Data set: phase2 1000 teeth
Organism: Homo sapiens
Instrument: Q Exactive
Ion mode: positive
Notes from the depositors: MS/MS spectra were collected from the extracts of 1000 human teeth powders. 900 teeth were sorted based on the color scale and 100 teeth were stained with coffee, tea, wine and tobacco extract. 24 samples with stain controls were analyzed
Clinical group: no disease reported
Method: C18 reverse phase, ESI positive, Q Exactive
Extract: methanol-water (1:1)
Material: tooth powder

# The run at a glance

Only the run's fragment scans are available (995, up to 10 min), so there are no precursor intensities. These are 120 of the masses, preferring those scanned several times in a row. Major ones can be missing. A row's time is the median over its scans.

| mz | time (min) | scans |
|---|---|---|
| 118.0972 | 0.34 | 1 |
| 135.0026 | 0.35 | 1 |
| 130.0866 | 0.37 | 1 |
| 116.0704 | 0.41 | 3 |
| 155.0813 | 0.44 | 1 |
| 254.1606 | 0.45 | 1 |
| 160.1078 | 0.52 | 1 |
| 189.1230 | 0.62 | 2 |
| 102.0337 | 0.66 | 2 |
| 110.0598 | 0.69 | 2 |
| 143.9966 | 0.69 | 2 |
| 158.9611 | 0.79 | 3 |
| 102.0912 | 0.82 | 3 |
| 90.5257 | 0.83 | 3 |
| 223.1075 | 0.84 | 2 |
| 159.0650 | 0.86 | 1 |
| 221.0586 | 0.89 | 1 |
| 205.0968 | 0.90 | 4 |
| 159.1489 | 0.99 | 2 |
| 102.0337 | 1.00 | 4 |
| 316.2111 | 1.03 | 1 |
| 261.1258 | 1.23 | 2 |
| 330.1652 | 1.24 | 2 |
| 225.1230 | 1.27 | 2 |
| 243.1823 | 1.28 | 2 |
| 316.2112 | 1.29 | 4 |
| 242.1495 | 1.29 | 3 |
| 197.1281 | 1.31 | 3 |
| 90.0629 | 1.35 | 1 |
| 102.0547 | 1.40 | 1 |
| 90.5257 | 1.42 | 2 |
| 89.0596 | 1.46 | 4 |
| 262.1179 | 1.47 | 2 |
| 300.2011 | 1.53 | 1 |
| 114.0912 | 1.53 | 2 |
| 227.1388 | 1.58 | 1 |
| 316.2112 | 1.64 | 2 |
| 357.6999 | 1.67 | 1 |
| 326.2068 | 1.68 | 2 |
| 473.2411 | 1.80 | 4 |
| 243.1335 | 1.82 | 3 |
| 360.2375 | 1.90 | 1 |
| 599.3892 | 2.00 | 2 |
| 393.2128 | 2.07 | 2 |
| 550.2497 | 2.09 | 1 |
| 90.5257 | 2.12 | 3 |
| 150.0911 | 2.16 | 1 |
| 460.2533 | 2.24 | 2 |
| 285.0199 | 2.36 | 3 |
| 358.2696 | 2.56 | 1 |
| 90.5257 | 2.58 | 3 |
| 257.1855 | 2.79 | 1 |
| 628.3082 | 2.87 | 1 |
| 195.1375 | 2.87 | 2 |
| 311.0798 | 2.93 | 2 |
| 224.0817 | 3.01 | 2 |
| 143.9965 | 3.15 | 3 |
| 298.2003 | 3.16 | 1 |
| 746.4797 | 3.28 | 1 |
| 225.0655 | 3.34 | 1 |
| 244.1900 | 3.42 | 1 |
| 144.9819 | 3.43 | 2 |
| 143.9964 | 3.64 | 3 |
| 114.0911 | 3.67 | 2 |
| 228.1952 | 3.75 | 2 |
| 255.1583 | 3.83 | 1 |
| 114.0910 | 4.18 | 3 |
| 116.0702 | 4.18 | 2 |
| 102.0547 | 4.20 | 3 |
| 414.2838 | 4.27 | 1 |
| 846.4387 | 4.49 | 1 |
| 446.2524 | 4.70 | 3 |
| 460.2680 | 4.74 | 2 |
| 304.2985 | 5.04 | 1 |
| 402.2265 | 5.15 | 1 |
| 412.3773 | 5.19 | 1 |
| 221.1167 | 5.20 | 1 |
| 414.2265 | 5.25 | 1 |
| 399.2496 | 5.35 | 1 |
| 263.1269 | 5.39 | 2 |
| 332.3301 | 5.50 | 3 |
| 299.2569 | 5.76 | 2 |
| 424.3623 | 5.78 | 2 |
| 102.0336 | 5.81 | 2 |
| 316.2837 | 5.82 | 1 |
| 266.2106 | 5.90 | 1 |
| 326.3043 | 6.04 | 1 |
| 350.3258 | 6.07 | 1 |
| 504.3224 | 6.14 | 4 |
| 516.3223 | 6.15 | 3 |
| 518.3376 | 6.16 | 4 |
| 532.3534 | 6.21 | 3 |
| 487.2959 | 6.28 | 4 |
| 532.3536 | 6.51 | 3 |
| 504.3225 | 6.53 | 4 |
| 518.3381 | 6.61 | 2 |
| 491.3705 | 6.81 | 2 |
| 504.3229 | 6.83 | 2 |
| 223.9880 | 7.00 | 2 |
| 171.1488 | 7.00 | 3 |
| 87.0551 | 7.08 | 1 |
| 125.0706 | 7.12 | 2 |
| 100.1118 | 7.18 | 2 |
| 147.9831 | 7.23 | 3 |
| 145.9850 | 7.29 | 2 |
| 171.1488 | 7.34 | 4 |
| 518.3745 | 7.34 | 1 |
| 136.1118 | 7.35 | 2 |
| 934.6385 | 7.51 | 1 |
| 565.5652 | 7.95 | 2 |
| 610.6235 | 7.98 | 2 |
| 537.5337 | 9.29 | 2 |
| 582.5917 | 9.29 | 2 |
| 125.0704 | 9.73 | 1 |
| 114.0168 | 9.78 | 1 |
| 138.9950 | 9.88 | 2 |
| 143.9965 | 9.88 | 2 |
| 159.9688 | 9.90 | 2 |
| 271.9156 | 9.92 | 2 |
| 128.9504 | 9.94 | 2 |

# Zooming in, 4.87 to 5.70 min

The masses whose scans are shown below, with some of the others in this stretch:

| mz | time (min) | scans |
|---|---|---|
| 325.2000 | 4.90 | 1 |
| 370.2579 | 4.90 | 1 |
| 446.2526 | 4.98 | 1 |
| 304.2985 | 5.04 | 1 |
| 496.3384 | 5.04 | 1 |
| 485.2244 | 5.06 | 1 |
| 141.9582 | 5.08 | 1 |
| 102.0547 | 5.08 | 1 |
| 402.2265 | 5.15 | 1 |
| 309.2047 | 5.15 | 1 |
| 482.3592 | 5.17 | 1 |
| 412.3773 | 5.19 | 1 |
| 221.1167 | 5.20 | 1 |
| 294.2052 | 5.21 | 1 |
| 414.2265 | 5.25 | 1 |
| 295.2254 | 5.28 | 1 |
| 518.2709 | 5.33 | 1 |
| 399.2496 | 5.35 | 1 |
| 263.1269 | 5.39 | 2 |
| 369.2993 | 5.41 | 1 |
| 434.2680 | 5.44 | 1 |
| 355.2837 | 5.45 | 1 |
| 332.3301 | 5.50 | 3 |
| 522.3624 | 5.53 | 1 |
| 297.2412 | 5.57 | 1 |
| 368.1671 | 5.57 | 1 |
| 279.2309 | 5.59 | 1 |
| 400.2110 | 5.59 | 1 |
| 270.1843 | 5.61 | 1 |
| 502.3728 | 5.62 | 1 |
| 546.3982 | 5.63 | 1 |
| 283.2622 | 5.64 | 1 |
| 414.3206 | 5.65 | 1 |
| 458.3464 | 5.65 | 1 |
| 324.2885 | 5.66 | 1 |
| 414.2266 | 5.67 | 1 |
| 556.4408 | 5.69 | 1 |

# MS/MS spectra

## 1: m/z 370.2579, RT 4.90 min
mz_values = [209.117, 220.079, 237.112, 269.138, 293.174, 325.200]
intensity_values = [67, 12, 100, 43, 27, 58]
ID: Ion formula C20H36NO5+; adduct and structure open. A better scan would help confirm this. Estimated probability 0.92.
Ranked candidates for C20H32O5 [M+NH4]+:
- PGI2, CCCCCC(O)C=CC1C(O)CC2OC(=CCCCC(=O)O)CC21 (0.14)
- Prostaglandin E2, CCCCCC(O)C=CC1C(O)CC(=O)C1CC=CCCCC(=O)O (0.09)
- CC(C)(C)OC(=O)OC12CC3CC(C1)CC(C(=O)OC(C)(C)C)(C3)C2 (0.03)
- other (0.74)
Peak assignments:
- 209.117: C12H17O3+
- 269.138: C14H21O5+
- 293.174: C17H25O4+
- 325.200: C18H29O5+

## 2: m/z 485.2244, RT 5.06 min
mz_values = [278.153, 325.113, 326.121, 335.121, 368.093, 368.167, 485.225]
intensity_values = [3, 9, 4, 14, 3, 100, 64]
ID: Ranked ion formulas (unconfirmed): C30H33N2O2S+ 0.64; C24H34N2NaO7+ 0.20. If right, neutral C30H32N2O2S, [M+H]+. If C30H33N2O2S+: fragments: 368.167 C22H26NO2S+, 335.121 C20H19N2OS+. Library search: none.

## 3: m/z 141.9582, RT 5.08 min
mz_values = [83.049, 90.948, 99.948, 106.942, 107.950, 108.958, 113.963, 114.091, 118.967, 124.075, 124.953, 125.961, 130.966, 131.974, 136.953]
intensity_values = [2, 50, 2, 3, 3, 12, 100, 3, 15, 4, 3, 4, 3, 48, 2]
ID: Reads as inorganic or metal-containing ion. Estimated probability 0.80.

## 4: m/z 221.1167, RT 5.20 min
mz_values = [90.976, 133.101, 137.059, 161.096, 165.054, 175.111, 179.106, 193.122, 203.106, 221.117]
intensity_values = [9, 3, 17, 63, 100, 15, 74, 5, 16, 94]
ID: Ion formula C13H17O3+; adduct and structure open. Estimated probability 1.00.
Peak assignments:
- 137.059: C8H9O2+
- 161.096: C11H13O+
- 165.054: C9H9O3+
- 175.111: C12H15O+
- 179.106: C11H15O2+
- 193.122: C12H17O2+
- 203.106: C13H15O2+
- 221.117: C13H17O3+ precursor

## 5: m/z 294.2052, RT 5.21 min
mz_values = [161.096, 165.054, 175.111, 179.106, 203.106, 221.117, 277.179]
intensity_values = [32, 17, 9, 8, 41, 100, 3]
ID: Ion formula C17H28NO3+; adduct and structure open. Estimated probability 1.00. Class: Benzene and substituted derivatives.
Peak assignments:
- 161.096: C11H13O+
- 165.054: C9H9O3+
- 175.111: C12H15O+
- 179.106: C11H15O2+
- 221.117: C13H17O3+

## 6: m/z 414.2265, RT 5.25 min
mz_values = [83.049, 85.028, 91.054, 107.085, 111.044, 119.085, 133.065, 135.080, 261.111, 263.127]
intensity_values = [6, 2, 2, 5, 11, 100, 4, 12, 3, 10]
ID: Ion formula C24H32NO5+; adduct and structure open. Estimated probability 0.96.
Peak assignments:
- 83.049: C5H7O+
- 107.085: C8H11+
- 111.044: C6H7O2+
- 119.085: C9H11+
- 133.065: C9H9O+
- 135.080: C9H11O+
- 263.127: C15H19O4+

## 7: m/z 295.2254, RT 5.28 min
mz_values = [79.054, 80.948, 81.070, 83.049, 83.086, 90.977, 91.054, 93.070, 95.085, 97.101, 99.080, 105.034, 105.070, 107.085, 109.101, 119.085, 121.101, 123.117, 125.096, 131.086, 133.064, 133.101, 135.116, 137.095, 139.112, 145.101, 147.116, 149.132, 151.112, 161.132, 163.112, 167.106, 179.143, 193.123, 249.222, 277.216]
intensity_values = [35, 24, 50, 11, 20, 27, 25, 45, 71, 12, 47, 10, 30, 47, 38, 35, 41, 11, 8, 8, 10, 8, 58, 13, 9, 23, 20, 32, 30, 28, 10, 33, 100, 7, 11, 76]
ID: C18H31O3+; most likely C18H30O3 as [M+H]+. No structure assigned. Estimated probability 0.91.
Peak assignments:
- 79.054: C6H7+
- 81.070: C6H9+
- 83.049: C5H7O+
- 83.086: C6H11+
- 91.054: C7H7+
- 93.070: C7H9+
- 95.085: C7H11+
- 97.101: C7H13+
- 99.080: C6H11O+
- 105.034: C7H5O+
- 105.070: C8H9+
- 107.085: C8H11+
- 109.101: C8H13+
- 119.085: C9H11+
- 121.101: C9H13+
- 123.117: C9H15+
- 125.096: C8H13O+
- 131.086: C10H11+
- 133.064: C9H9O+
- 133.101: C10H13+
- 135.116: C10H15+
- 137.095: C9H13O+
- 139.112: C9H15O+
- 145.101: C11H13+
- 147.116: C11H15+
- 149.132: C11H17+
- 151.112: C10H15O+
- 161.132: C12H17+
- 163.112: C11H15O+
- 167.106: C10H15O2+
- 179.143: C12H19O+
- 277.216: C18H29O2+

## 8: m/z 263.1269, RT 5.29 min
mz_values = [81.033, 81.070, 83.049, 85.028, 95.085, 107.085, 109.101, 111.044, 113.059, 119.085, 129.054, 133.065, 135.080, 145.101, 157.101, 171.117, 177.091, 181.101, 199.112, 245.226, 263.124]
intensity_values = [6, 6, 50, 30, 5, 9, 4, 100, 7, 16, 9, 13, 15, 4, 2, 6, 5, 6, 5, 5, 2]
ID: Ion formula C15H19O4+; adduct and structure open. Estimated probability 0.99.
Peak assignments:
- 81.033: C5H5O+
- 81.070: C6H9+
- 83.049: C5H7O+
- 85.028: C4H5O2+
- 95.085: C7H11+
- 107.085: C8H11+
- 109.101: C8H13+
- 111.044: C6H7O2+
- 113.059: C6H9O2+
- 119.085: C9H11+
- 129.054: C6H9O3+
- 133.065: C9H9O+
- 135.080: C9H11O+
- 145.101: C11H13+
- 171.117: C13H15+
- 177.091: C11H13O2+
- 181.101: C14H13+
- 199.112: C14H15O+

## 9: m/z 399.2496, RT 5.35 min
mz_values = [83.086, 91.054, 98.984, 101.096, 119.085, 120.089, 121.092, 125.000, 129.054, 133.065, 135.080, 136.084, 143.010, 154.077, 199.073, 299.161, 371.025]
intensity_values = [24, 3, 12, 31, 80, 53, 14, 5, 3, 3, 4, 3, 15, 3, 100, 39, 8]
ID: Best structure, with high confidence: Tri(butoxyethyl)phosphate, CCCCOCCOP(=O)(OCCOCCCC)OCCOCCCC (C18H39O7P, [M+H]+). Estimated probability 0.92.
Ranked candidates for C18H39O7P [M+H]+:
- Tri(butoxyethyl)phosphate, CCCCOCCOP(=O)(OCCOCCCC)OCCOCCCC (0.92)
- other (0.08)
Peak assignments:
- 83.086: C6H11+
- 98.984: H4O4P+
- 101.096: C6H13O+ (piece *CCOCCCC)
- 119.085: C9H11+
- 125.000: C2H6O4P+
- 135.080: C9H11O+
- 143.010: C2H8O5P+
- 199.073: C6H16O5P+
- 299.161: C12H28O6P+ (piece *OP(=O)(OCCOCCCC)OCCOCCCC)

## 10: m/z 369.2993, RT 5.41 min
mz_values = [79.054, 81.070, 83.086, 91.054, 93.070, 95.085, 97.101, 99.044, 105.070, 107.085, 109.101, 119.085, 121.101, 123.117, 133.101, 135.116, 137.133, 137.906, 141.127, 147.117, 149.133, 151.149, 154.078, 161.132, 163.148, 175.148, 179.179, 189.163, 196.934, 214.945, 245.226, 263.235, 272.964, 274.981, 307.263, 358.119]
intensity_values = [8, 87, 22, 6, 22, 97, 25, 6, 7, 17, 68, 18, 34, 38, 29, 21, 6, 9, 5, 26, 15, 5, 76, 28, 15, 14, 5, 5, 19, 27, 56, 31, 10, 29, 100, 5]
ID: C22H41O4+; most likely C22H40O4 as [M+H]+. No structure assigned. Estimated probability 0.95. Class: Fatty Acyls.
Ranked candidates:
- 2-(2-hydroxyethoxy)ethyl (9Z,12Z)-octadeca-9,12-dienoate, CCCCCC=CCC=CCCCCCCCC(=O)OCCOCCO as [M+H]+ (0.44)
- 2-(2-hydroxyethoxy)ethyl (Z,12R)-12-hydroxyoctadec-9-enoate, CCCCCCC(O)CC=CCCCCCCCC(=O)OCCOCCO as [M+H-H2O]+ (0.03)
- other (0.53)
Peak assignments:
- 79.054: C6H7+
- 81.070: C6H9+
- 83.086: C6H11+
- 91.054: C7H7+
- 93.070: C7H9+
- 95.085: C7H11+
- 97.101: C7H13+
- 99.044: C5H7O2+
- 105.070: C8H9+
- 107.085: C8H11+
- 109.101: C8H13+
- 119.085: C9H11+
- 121.101: C9H13+
- 123.117: C9H15+
- 133.101: C10H13+
- 135.116: C10H15+
- 137.133: C10H17+
- 141.127: C9H17O+
- 147.117: C11H15+
- 149.133: C11H17+
- 161.132: C12H17+
- 163.148: C12H19+
- 175.148: C13H19+
- 179.179: C13H23+
- 189.163: C14H21+
- 263.235: C18H31O+
- 307.263: C20H35O2+

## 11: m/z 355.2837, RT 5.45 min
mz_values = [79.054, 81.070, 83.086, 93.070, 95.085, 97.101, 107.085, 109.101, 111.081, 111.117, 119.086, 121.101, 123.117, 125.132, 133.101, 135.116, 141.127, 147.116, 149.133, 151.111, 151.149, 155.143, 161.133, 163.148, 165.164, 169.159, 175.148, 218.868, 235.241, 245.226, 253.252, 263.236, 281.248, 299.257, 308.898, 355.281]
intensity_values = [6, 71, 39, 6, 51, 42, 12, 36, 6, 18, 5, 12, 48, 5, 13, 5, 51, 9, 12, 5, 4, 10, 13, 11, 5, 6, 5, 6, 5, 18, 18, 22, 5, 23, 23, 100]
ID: Tentative: MG 18:2 (C21H38O4, [M+H]+). Class: monoacylglycerol.
Peak assignments:
- 79.054: C6H7+
- 81.070: C6H9+
- 83.086: C6H11+
- 93.070: C7H9+
- 95.085: C7H11+
- 97.101: C7H13+
- 107.085: C8H11+
- 109.101: C8H13+
- 111.081: C7H11O+
- 111.117: C8H15+
- 119.086: C9H11+
- 121.101: C9H13+
- 123.117: C9H15+
- 133.101: C10H13+
- 135.116: C10H15+
- 147.116: C11H15+
- 149.133: C11H17+
- 151.111: C10H15O+
- 151.149: C11H19+
- 161.133: C12H17+
- 163.148: C12H19+
- 165.164: C12H21+
- 175.148: C13H19+
- 245.226: C18H29+
- 263.236: C18H31O+
- 355.281: C21H39O4+ precursor

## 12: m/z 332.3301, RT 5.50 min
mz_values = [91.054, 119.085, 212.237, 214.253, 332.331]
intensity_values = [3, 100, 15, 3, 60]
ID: Ion formula C23H42N+; adduct and structure open. Estimated probability 1.00. Class: Benzene and substituted derivatives.
Peak assignments:
- 119.085: C9H11+
- 212.237: C14H30N+
- 332.331: C23H42N+ precursor

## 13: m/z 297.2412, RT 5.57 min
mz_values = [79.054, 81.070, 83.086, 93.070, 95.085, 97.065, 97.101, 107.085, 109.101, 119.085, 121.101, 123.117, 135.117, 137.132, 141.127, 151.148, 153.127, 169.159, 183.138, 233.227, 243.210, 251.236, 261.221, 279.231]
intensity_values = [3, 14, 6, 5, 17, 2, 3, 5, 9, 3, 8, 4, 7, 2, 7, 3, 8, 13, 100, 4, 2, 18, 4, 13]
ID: Ion formula C18H33O3+; adduct and structure open. Estimated probability 0.99.
Peak assignments:
- 81.070: C6H9+
- 83.086: C6H11+
- 93.070: C7H9+
- 95.085: C7H11+
- 107.085: C8H11+
- 109.101: C8H13+
- 121.101: C9H13+
- 123.117: C9H15+
- 135.117: C10H15+
- 141.127: C9H17O+
- 153.127: C10H17O+
- 169.159: C11H21O+
- 183.138: C11H19O2+
- 251.236: C17H31O+
- 279.231: C18H31O2+

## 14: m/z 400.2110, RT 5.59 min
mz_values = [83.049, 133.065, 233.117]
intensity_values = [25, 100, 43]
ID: C23H30NO5+; most likely C23H26O5 as [M+NH4]+. No structure assigned. Estimated probability 0.95. Class: Benzene and substituted derivatives.
Peak assignments:
- 83.049: C5H7O+
- 133.065: C9H9O+
- 233.117: C14H17O3+

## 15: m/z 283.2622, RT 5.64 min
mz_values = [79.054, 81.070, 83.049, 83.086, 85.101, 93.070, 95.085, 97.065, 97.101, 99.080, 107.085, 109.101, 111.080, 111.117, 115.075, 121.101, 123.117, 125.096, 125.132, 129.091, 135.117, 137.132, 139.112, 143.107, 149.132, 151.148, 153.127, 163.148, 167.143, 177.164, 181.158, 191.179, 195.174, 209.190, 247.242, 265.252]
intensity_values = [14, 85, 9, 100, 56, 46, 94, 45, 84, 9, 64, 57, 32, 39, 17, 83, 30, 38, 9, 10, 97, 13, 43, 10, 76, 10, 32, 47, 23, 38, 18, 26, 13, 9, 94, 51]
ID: Ion formula C18H35O2+; adduct and structure open. Estimated probability 1.00.
Peak assignments:
- 79.054: C6H7+
- 81.070: C6H9+
- 83.049: C5H7O+
- 83.086: C6H11+
- 85.101: C6H13+
- 93.070: C7H9+
- 95.085: C7H11+
- 97.065: C6H9O+
- 97.101: C7H13+
- 99.080: C6H11O+
- 107.085: C8H11+
- 109.101: C8H13+
- 111.080: C7H11O+
- 111.117: C8H15+
- 115.075: C6H11O2+
- 121.101: C9H13+
- 123.117: C9H15+
- 125.096: C8H13O+
- 125.132: C9H17+
- 129.091: C7H13O2+
- 135.117: C10H15+
- 137.132: C10H17+
- 139.112: C9H15O+
- 143.107: C8H15O2+
- 149.132: C11H17+
- 151.148: C11H19+
- 153.127: C10H17O+
- 167.143: C11H19O+
- 181.158: C12H21O+
- 195.174: C13H23O+
- 209.190: C14H25O+
- 247.242: C18H31+
- 265.252: C18H33O+

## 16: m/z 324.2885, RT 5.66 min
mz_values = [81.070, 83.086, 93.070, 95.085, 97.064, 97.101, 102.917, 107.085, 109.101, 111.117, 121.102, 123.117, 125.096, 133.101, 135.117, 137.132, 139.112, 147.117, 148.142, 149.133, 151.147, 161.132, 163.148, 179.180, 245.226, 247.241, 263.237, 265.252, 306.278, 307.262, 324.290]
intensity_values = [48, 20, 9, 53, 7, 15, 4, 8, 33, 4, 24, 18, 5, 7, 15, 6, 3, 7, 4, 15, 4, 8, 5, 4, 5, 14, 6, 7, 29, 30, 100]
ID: Ion formula C20H38NO2+; adduct and structure open. Estimated probability 0.99.
Peak assignments:
- 81.070: C6H9+
- 83.086: C6H11+
- 93.070: C7H9+
- 95.085: C7H11+
- 97.064: C6H9O+
- 97.101: C7H13+
- 107.085: C8H11+
- 109.101: C8H13+
- 111.117: C8H15+
- 121.102: C9H13+
- 123.117: C9H15+
- 125.096: C8H13O+
- 133.101: C10H13+
- 135.117: C10H15+
- 137.132: C10H17+
- 139.112: C9H15O+
- 147.117: C11H15+
- 149.133: C11H17+
- 151.147: C11H19+
- 161.132: C12H17+
- 163.148: C12H19+
- 179.180: C13H23+
- 245.226: C18H29+
- 247.241: C18H31+
- 263.237: C18H31O+
- 265.252: C18H33O+
- 306.278: C20H36NO+
- 307.262: C20H35O2+
- 324.290: C20H38NO2+ precursor

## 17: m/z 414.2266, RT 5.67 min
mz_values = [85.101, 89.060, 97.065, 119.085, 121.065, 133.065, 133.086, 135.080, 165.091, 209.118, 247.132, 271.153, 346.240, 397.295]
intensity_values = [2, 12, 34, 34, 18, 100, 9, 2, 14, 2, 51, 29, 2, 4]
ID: Ion formula C24H32NO5+; adduct and structure open. Estimated probability 0.96. Class: Benzene and substituted derivatives.
Peak assignments:
- 97.065: C6H9O+
- 119.085: C9H11+
- 121.065: C8H9O+
- 133.065: C9H9O+
- 165.091: C10H13O2+
- 247.132: C15H19O3+
- 271.153: C14H23O5+

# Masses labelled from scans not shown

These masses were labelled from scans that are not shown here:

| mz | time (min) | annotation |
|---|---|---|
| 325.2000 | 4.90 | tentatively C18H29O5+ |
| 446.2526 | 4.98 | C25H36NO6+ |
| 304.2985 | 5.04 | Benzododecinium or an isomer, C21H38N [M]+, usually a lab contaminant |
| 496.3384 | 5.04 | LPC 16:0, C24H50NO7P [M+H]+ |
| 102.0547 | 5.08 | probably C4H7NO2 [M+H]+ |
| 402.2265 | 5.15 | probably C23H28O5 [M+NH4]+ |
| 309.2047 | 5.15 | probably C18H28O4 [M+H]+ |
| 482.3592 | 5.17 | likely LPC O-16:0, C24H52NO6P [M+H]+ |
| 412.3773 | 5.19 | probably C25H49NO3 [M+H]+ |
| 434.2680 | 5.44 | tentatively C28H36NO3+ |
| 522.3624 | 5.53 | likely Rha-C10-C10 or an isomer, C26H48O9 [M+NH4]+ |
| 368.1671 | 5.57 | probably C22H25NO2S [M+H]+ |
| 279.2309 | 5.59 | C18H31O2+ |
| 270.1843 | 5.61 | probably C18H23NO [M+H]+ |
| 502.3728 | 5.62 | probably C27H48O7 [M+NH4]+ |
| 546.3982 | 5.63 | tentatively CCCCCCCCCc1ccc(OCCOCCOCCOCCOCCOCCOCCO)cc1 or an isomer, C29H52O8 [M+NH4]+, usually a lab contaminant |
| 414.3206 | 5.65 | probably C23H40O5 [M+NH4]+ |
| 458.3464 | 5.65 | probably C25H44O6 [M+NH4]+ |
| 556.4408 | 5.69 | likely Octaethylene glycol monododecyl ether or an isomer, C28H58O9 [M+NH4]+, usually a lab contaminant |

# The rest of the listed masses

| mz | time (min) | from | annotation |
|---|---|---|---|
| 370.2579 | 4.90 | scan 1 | probably C20H36NO5+ |
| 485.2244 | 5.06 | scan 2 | no label |
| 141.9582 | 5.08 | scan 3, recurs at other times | probably an inorganic or metal-containing ion (perhaps background, or a peak's tail) |
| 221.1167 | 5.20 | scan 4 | C13H17O3+ |
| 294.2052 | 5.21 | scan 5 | C17H28NO3+ |
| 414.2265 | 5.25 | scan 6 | C24H32NO5+ |
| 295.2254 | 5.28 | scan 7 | probably C18H30O3 [M+H]+ |
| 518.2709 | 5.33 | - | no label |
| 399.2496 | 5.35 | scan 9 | Tri(butoxyethyl)phosphate, C18H39O7P [M+H]+, usually a lab contaminant |
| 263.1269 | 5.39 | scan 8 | C15H19O4+ |
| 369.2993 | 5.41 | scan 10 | probably C22H40O4 [M+H]+ |
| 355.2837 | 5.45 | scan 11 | tentatively MG 18:2 or an isomer, C21H38O4 [M+H]+ |
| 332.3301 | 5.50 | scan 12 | C23H42N+ |
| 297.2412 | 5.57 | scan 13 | C18H33O3+ |
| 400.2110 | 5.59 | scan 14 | probably C23H26O5 [M+NH4]+ |
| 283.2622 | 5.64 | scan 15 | C18H35O2+ |
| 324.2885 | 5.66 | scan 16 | C20H38NO2+ |
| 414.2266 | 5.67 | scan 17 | C24H32NO5+ |